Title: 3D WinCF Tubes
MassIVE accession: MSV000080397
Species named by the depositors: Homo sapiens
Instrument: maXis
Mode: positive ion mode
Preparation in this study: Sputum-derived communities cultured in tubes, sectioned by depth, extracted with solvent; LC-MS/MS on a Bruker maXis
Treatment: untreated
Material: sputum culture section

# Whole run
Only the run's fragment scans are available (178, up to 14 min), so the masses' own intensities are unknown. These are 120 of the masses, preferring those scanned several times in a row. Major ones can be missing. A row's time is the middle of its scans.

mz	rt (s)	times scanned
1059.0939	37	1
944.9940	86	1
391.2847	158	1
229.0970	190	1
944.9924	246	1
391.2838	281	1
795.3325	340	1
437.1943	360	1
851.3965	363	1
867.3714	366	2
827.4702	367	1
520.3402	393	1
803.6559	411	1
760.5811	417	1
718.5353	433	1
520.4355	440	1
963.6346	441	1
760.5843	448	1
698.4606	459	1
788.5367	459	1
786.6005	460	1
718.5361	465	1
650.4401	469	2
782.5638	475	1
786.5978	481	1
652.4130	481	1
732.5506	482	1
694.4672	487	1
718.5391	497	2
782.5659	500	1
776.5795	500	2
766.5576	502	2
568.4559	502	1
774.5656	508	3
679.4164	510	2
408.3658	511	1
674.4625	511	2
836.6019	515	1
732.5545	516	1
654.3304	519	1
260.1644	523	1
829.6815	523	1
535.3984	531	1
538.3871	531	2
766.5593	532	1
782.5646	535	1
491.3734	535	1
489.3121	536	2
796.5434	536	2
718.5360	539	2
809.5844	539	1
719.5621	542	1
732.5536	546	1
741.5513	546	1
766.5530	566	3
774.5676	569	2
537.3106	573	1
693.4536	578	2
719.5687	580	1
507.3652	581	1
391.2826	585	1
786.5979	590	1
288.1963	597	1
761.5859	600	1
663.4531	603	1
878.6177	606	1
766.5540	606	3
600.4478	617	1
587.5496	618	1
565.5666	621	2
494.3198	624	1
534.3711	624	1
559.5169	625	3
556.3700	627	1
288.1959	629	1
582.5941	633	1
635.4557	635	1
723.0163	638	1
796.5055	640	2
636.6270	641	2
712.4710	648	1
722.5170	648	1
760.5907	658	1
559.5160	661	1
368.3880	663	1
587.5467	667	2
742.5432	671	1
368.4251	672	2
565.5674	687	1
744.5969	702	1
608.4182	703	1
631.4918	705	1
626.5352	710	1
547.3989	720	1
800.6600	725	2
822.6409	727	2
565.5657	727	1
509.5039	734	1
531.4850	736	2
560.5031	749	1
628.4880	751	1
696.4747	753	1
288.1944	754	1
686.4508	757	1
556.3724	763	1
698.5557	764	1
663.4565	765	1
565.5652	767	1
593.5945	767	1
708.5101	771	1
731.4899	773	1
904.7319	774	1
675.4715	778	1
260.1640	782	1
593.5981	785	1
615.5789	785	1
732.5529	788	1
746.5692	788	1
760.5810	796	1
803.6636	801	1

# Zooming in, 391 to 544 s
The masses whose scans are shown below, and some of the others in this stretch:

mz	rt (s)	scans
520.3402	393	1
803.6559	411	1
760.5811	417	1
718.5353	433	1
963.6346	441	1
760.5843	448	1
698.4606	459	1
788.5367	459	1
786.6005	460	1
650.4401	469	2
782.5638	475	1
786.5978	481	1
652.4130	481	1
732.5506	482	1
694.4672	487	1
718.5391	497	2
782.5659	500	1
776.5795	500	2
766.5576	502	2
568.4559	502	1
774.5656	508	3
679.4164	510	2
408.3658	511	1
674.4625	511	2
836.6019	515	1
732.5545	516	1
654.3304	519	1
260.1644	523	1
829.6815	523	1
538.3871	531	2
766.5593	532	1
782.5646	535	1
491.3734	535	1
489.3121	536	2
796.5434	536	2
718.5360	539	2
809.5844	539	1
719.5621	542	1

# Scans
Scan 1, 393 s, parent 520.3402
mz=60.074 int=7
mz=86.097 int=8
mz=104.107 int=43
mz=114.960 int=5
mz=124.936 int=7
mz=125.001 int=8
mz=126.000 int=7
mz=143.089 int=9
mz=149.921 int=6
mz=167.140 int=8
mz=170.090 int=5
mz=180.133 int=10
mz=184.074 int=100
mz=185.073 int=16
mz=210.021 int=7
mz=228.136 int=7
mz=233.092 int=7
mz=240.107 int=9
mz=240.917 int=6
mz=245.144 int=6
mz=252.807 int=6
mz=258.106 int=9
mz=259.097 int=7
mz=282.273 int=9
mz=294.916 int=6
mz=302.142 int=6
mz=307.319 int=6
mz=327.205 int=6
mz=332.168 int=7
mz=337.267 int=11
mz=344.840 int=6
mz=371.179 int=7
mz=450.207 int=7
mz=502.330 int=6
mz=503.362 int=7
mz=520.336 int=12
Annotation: Fragments are those of a lysophosphatidylcholine. Mass fits LPC 18:2, C26H50NO7P, as [M+H]+. The chain is known only by its carbons and double bonds.
Fragment ions: 86.097 = C5H12N+; 104.107 = C5H14NO+; 233.092 = C10H18O4P+; 259.097 = C15H15O4+; 327.205 = C18H32O3P+; 502.330 = C26H49NO6P+ (loss of H2O); 520.336 = precursor

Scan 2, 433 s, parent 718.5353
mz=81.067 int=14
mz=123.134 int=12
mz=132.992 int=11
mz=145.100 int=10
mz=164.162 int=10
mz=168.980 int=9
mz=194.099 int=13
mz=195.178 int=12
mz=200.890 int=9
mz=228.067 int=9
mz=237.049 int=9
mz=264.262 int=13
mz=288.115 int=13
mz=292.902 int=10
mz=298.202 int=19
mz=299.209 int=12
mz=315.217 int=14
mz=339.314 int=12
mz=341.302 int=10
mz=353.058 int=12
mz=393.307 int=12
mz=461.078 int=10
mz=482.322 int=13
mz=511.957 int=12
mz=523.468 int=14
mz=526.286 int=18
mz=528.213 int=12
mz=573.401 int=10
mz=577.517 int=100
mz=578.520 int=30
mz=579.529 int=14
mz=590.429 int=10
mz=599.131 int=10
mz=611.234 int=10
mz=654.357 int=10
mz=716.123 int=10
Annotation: Fragments are those of a phosphatidylethanolamine. Mass fits PE 34:1, C39H76NO8P, as [M+H]+. Sum composition; the individual chains are not resolved.
Fragment ions: 145.100 = C11H13+; 298.202 = C16H28NO4+; 315.217 = C17H31O5+; 341.302 = C21H41O3+; 482.322 = C23H49NO7P+; 523.468 = C33H63O4+; 577.517 = C37H69O4+

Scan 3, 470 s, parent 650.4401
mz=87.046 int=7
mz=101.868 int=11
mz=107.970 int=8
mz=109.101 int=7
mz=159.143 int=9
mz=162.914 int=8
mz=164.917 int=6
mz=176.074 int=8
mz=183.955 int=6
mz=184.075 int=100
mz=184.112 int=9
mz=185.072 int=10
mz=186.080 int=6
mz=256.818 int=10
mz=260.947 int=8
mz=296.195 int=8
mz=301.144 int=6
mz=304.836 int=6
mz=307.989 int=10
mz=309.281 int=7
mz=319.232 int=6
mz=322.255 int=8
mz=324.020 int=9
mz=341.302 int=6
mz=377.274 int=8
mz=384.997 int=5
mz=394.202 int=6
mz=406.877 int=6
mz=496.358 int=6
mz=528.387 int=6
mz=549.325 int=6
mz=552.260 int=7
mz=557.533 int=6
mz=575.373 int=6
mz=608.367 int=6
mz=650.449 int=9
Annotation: Probably PC 25:1;O, C33H64NO9P, as [M+H]+.
Fragment ions: 109.101 = C8H13+; 184.112 = C13H14N+; 296.195 = C13H31NO4P+; 301.144 = C18H21O4+; 341.302 = C21H41O3+

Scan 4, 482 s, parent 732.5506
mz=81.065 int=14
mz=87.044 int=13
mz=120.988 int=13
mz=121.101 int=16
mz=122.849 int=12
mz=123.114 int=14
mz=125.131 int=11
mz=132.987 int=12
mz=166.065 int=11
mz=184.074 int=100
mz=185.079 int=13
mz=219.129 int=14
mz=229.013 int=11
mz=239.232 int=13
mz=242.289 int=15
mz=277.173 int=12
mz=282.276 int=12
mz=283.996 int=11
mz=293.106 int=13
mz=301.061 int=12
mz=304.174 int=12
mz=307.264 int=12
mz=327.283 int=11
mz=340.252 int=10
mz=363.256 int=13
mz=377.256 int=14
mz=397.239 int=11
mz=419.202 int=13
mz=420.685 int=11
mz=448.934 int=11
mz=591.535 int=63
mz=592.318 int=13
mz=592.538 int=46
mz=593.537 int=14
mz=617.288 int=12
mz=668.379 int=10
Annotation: Ion formula C40H79NO8P+; adduct and structure open.
Fragment ions: 87.044 = C4H7O2+; 121.101 = C9H13+; 125.131 = C9H17+; 166.065 = C12H8N+; 282.276 = C18H36NO+; 307.264 = C20H35O2+; 591.535 = C38H71O4+; 592.538 = C34H75NO4P+

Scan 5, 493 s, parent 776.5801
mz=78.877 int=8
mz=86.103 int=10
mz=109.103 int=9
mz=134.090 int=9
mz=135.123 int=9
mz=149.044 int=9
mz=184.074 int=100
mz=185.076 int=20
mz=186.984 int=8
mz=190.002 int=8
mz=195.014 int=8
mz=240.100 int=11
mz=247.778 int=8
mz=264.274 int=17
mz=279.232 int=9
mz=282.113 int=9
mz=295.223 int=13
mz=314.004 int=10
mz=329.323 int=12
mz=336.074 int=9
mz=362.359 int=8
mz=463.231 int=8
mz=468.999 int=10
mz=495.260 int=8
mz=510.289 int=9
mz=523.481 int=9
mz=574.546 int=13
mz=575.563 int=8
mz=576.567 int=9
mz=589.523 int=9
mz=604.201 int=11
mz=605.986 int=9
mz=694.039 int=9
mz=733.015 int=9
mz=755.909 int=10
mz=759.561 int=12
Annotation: Best ion formula, uncertain: C42H83NO9P+. Class: Glycerophospholipids.
Fragment ions: 149.044 = C5H9O5+; 279.232 = C18H31O2+; 282.113 = C17H16NO3+; 295.223 = C18H31O3+; 576.567 = C38H74NO2+

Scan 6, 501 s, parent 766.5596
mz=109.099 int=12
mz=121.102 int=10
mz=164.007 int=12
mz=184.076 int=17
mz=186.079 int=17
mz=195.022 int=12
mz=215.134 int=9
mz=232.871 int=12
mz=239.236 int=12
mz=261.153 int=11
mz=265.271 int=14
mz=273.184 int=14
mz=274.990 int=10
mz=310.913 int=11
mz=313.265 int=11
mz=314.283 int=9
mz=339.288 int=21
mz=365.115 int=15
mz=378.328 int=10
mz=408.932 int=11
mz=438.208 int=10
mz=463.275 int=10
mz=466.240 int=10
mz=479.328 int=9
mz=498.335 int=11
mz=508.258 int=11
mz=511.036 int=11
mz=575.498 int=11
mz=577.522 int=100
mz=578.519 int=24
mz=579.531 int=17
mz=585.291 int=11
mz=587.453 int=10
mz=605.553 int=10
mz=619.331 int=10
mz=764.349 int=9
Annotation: Best ion formula, uncertain: C40H81NO10P+. Class: Glycerophospholipids.
Fragment ions: 121.102 = C9H13+; 239.236 = C16H31O+; 273.184 = C18H25O2+; 314.283 = C22H36N+; 339.288 = C21H39O3+; 579.531 = C37H71O4+; 605.553 = C39H73O4+

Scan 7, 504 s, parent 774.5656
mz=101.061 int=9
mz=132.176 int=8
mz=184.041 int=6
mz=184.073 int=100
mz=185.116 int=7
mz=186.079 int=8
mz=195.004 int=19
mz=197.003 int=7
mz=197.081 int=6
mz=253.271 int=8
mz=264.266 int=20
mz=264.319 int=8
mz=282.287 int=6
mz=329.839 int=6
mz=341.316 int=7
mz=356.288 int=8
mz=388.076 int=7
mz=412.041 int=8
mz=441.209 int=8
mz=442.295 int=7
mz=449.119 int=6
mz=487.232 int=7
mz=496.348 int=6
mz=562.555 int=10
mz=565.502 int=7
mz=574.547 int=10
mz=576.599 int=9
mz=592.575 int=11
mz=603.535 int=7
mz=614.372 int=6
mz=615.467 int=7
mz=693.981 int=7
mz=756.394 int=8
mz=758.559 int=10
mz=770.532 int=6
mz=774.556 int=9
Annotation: Ion C42H81NO9P+, likely [M+H]+ of C42H80NO9P; structure open.
Fragment ions: 185.116 = C10H17O3+; 195.004 = C5H8O6P+; 197.081 = C10H13O4+; 264.266 = C18H34N+; 341.316 = C25H41+; 442.295 = C20H45NO7P+; 562.555 = C37H72NO2+; 603.535 = C39H71O4+; 774.556 = precursor

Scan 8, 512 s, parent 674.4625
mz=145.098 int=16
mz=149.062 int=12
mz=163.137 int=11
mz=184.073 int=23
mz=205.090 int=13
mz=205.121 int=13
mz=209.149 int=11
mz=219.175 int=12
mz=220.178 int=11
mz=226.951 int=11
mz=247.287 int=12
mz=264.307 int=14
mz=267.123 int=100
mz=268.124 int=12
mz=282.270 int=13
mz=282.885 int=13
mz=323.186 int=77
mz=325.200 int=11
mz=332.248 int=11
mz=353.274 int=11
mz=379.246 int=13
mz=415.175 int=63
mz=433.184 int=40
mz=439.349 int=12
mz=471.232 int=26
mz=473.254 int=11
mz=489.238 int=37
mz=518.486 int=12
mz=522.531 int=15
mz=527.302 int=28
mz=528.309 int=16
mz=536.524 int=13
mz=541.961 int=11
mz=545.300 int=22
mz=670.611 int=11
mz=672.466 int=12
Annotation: Best ion formula, uncertain: C39H64NO8+. A better scan would help confirm this.

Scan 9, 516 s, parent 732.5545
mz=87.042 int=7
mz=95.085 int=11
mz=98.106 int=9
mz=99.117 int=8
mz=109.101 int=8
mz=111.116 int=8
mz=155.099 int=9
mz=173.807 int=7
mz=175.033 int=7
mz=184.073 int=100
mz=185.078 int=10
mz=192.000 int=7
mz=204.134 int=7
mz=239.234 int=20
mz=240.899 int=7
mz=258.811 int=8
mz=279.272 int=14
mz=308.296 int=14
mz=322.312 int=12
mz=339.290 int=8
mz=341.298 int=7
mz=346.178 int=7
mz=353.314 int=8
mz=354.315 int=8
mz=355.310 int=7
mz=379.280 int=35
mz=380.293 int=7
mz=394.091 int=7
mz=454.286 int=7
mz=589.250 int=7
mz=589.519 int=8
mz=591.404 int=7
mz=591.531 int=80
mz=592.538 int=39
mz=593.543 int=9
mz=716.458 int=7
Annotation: Ion formula C40H79NO8P+; adduct and structure open.
Fragment ions: 95.085 = C7H11+; 99.117 = C7H15+; 109.101 = C8H13+; 111.116 = C8H15+; 308.296 = C20H38NO+; 322.312 = C21H40NO+; 339.290 = C21H39O3+; 354.315 = C25H40N+; 379.280 = C23H39O4+; 589.519 = C38H69O4+; 591.404 = C31H60O8P+; 591.531 = C38H71O4+; 592.538 = C34H75NO4P+

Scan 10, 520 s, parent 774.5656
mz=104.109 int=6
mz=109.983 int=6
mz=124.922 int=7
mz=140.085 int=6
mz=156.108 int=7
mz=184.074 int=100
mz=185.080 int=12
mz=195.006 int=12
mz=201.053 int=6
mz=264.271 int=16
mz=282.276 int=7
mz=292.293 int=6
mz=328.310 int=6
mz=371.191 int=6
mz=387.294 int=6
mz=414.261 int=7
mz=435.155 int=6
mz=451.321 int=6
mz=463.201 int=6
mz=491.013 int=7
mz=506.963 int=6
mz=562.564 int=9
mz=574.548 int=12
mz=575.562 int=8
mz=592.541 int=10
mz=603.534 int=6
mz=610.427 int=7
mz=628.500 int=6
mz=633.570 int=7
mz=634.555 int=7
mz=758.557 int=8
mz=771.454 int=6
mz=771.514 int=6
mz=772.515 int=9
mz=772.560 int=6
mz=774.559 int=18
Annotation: Best ion formula, uncertain: C42H81NO9P+.
Fragment ions: 282.276 = C18H36NO+; 603.534 = C39H71O4+; 628.500 = C36H71NO5P+; 774.559 = precursor

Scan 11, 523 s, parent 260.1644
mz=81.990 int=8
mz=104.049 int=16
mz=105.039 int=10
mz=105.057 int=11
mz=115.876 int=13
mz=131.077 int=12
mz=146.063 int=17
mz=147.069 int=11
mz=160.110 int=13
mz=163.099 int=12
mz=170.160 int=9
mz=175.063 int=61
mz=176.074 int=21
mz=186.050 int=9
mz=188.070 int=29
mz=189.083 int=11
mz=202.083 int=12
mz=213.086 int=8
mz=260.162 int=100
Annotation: [M+H]+ of C16H21NO2; best candidate, uncertain: 2-heptyl-3-hydroxy-4(1H)-Quinolone, CCCCCCCc1nc2ccccc2c(O)c1O.

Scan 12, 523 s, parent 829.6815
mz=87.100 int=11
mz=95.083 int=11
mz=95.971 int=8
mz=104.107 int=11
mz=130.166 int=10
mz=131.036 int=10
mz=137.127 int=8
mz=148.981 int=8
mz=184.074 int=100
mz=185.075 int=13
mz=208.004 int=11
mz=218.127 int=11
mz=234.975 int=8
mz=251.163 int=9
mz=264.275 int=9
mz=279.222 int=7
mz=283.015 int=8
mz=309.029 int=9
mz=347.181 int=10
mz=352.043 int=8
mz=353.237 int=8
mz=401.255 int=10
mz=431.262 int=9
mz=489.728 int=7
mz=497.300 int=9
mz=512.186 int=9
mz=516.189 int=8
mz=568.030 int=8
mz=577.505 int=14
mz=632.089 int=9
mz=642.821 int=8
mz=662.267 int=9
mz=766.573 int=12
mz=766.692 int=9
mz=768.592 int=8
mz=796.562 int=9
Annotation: Best ion formula, uncertain: C47H94N2O7P+.
Fragment ions: 104.107 = C5H14NO+; 251.163 = C15H23O3+

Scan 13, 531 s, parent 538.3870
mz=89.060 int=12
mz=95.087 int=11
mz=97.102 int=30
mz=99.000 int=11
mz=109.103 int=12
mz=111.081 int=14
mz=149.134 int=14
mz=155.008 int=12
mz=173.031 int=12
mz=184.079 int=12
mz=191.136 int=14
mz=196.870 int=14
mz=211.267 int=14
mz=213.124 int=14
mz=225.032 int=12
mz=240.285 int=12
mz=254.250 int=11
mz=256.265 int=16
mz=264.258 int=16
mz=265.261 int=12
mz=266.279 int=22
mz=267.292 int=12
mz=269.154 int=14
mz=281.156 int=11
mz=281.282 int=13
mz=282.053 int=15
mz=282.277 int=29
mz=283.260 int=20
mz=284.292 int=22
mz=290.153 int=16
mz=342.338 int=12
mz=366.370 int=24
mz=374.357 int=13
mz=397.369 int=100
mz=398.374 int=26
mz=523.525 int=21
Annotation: Best ion formula, uncertain: C27H57NO7P+.

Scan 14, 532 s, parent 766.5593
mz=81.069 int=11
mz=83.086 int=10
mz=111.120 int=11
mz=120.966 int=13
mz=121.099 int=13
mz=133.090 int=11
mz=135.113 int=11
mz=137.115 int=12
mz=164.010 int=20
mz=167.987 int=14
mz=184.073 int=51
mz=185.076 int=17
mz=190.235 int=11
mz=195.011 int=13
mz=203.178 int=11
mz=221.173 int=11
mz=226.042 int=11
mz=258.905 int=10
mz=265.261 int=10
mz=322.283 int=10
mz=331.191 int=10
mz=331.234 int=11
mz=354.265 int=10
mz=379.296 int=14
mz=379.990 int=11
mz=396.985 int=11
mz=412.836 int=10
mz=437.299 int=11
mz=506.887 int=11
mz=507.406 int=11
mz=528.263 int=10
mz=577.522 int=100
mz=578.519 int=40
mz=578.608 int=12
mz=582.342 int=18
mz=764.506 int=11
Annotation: phosphatidylglycerol (or its isomer BMP); PG 34:1; C40H77O10P; [M+NH4]+.
Fragment ions: 81.069 = C6H9+; 83.086 = C6H11+; 164.010 = C4H7NO4P+; 203.178 = C15H23+; 221.173 = C11H25O4+; 331.191 = C20H27O4+; 354.265 = C20H36NO4+; 437.299 = C22H46O6P+; 577.522 = C37H69O4+; 582.342 = C27H53NO10P+

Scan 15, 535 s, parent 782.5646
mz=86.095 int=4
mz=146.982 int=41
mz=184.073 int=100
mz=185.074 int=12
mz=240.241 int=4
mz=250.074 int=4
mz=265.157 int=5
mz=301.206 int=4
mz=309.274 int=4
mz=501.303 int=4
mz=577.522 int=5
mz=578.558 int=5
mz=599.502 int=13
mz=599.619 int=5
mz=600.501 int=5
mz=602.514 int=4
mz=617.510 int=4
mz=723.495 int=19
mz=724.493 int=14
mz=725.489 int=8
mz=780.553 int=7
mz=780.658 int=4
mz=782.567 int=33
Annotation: Best ion formula, uncertain: C42H82NNaO8P+.
Fragment ions: 86.095 = C5H12N+; 146.982 = C2H5NaO4P+; 309.274 = C18H38NaO2+; 578.558 = C39H73NNa+; 723.495 = C39H73NaO8P+ (loss of C3H9N); 782.567 = precursor

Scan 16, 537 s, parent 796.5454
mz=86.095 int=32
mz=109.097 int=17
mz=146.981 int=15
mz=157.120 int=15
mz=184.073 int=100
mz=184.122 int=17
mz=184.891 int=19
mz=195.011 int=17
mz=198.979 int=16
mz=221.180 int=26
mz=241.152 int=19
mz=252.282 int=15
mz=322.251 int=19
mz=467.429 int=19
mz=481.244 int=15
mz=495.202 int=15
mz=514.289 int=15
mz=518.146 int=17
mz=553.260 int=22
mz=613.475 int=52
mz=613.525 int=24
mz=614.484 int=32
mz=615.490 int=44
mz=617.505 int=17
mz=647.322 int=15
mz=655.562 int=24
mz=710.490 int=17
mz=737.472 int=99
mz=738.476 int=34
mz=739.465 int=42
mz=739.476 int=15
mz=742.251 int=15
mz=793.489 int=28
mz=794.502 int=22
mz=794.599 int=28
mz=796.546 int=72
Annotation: Best ion formula, uncertain: C42H80NNaO9P+.
Fragment ions: 146.981 = C2H5NaO4P+; 157.120 = C9H17O2+; 198.979 = C7H4O5P+; 655.562 = C41H76NaO4+; 737.472 = C39H71NaO9P+ (loss of C3H9N); 796.546 = precursor

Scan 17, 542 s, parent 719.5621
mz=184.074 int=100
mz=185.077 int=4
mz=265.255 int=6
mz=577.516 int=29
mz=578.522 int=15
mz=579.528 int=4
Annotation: Tentatively the lipid SM 34:1;O3 (C39H79N2O7P, [M+H]+). Another ion of the same compound would help confirm this.
Fragment ions: 578.522 = C33H73NO4P+

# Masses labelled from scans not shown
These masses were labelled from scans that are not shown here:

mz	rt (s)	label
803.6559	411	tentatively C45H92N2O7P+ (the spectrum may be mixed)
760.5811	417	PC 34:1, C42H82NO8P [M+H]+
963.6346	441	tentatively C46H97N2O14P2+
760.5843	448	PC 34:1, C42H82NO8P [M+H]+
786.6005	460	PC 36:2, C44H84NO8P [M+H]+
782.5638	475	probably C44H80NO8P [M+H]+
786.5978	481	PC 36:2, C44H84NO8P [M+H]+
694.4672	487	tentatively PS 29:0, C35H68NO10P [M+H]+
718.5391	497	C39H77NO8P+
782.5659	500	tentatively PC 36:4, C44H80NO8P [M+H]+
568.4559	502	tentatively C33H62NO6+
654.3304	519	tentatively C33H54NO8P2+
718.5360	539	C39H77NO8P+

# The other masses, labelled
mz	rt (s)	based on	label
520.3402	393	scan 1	LPC 18:2, C26H50NO7P [M+H]+
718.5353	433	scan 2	PE 34:1, C39H76NO8P [M+H]+
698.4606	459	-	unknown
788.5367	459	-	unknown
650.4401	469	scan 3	likely PC 25:1;O, C33H64NO9P [M+H]+
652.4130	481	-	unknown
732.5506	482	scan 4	C40H79NO8P+
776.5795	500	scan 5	tentatively C42H83NO9P+
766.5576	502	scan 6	tentatively C40H81NO10P+
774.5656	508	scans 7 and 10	probably C42H80NO9P [M+H]+
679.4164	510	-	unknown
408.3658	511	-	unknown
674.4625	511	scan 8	tentatively C39H64NO8+
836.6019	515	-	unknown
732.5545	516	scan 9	C40H79NO8P+
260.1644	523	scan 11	tentatively 2-heptyl-3-hydroxy-4(1H)-Quinolone, C16H21NO2 [M+H]+
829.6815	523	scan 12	tentatively C47H94N2O7P+
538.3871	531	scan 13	tentatively C27H57NO7P+
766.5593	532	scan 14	PG 34:1 or its isomer BMP, C40H77O10P [M+NH4]+
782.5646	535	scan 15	tentatively C42H82NNaO8P+
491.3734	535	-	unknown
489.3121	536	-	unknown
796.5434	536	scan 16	tentatively C42H80NNaO9P+
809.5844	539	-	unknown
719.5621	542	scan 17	tentatively SM 34:1;O3, C39H79N2O7P [M+H]+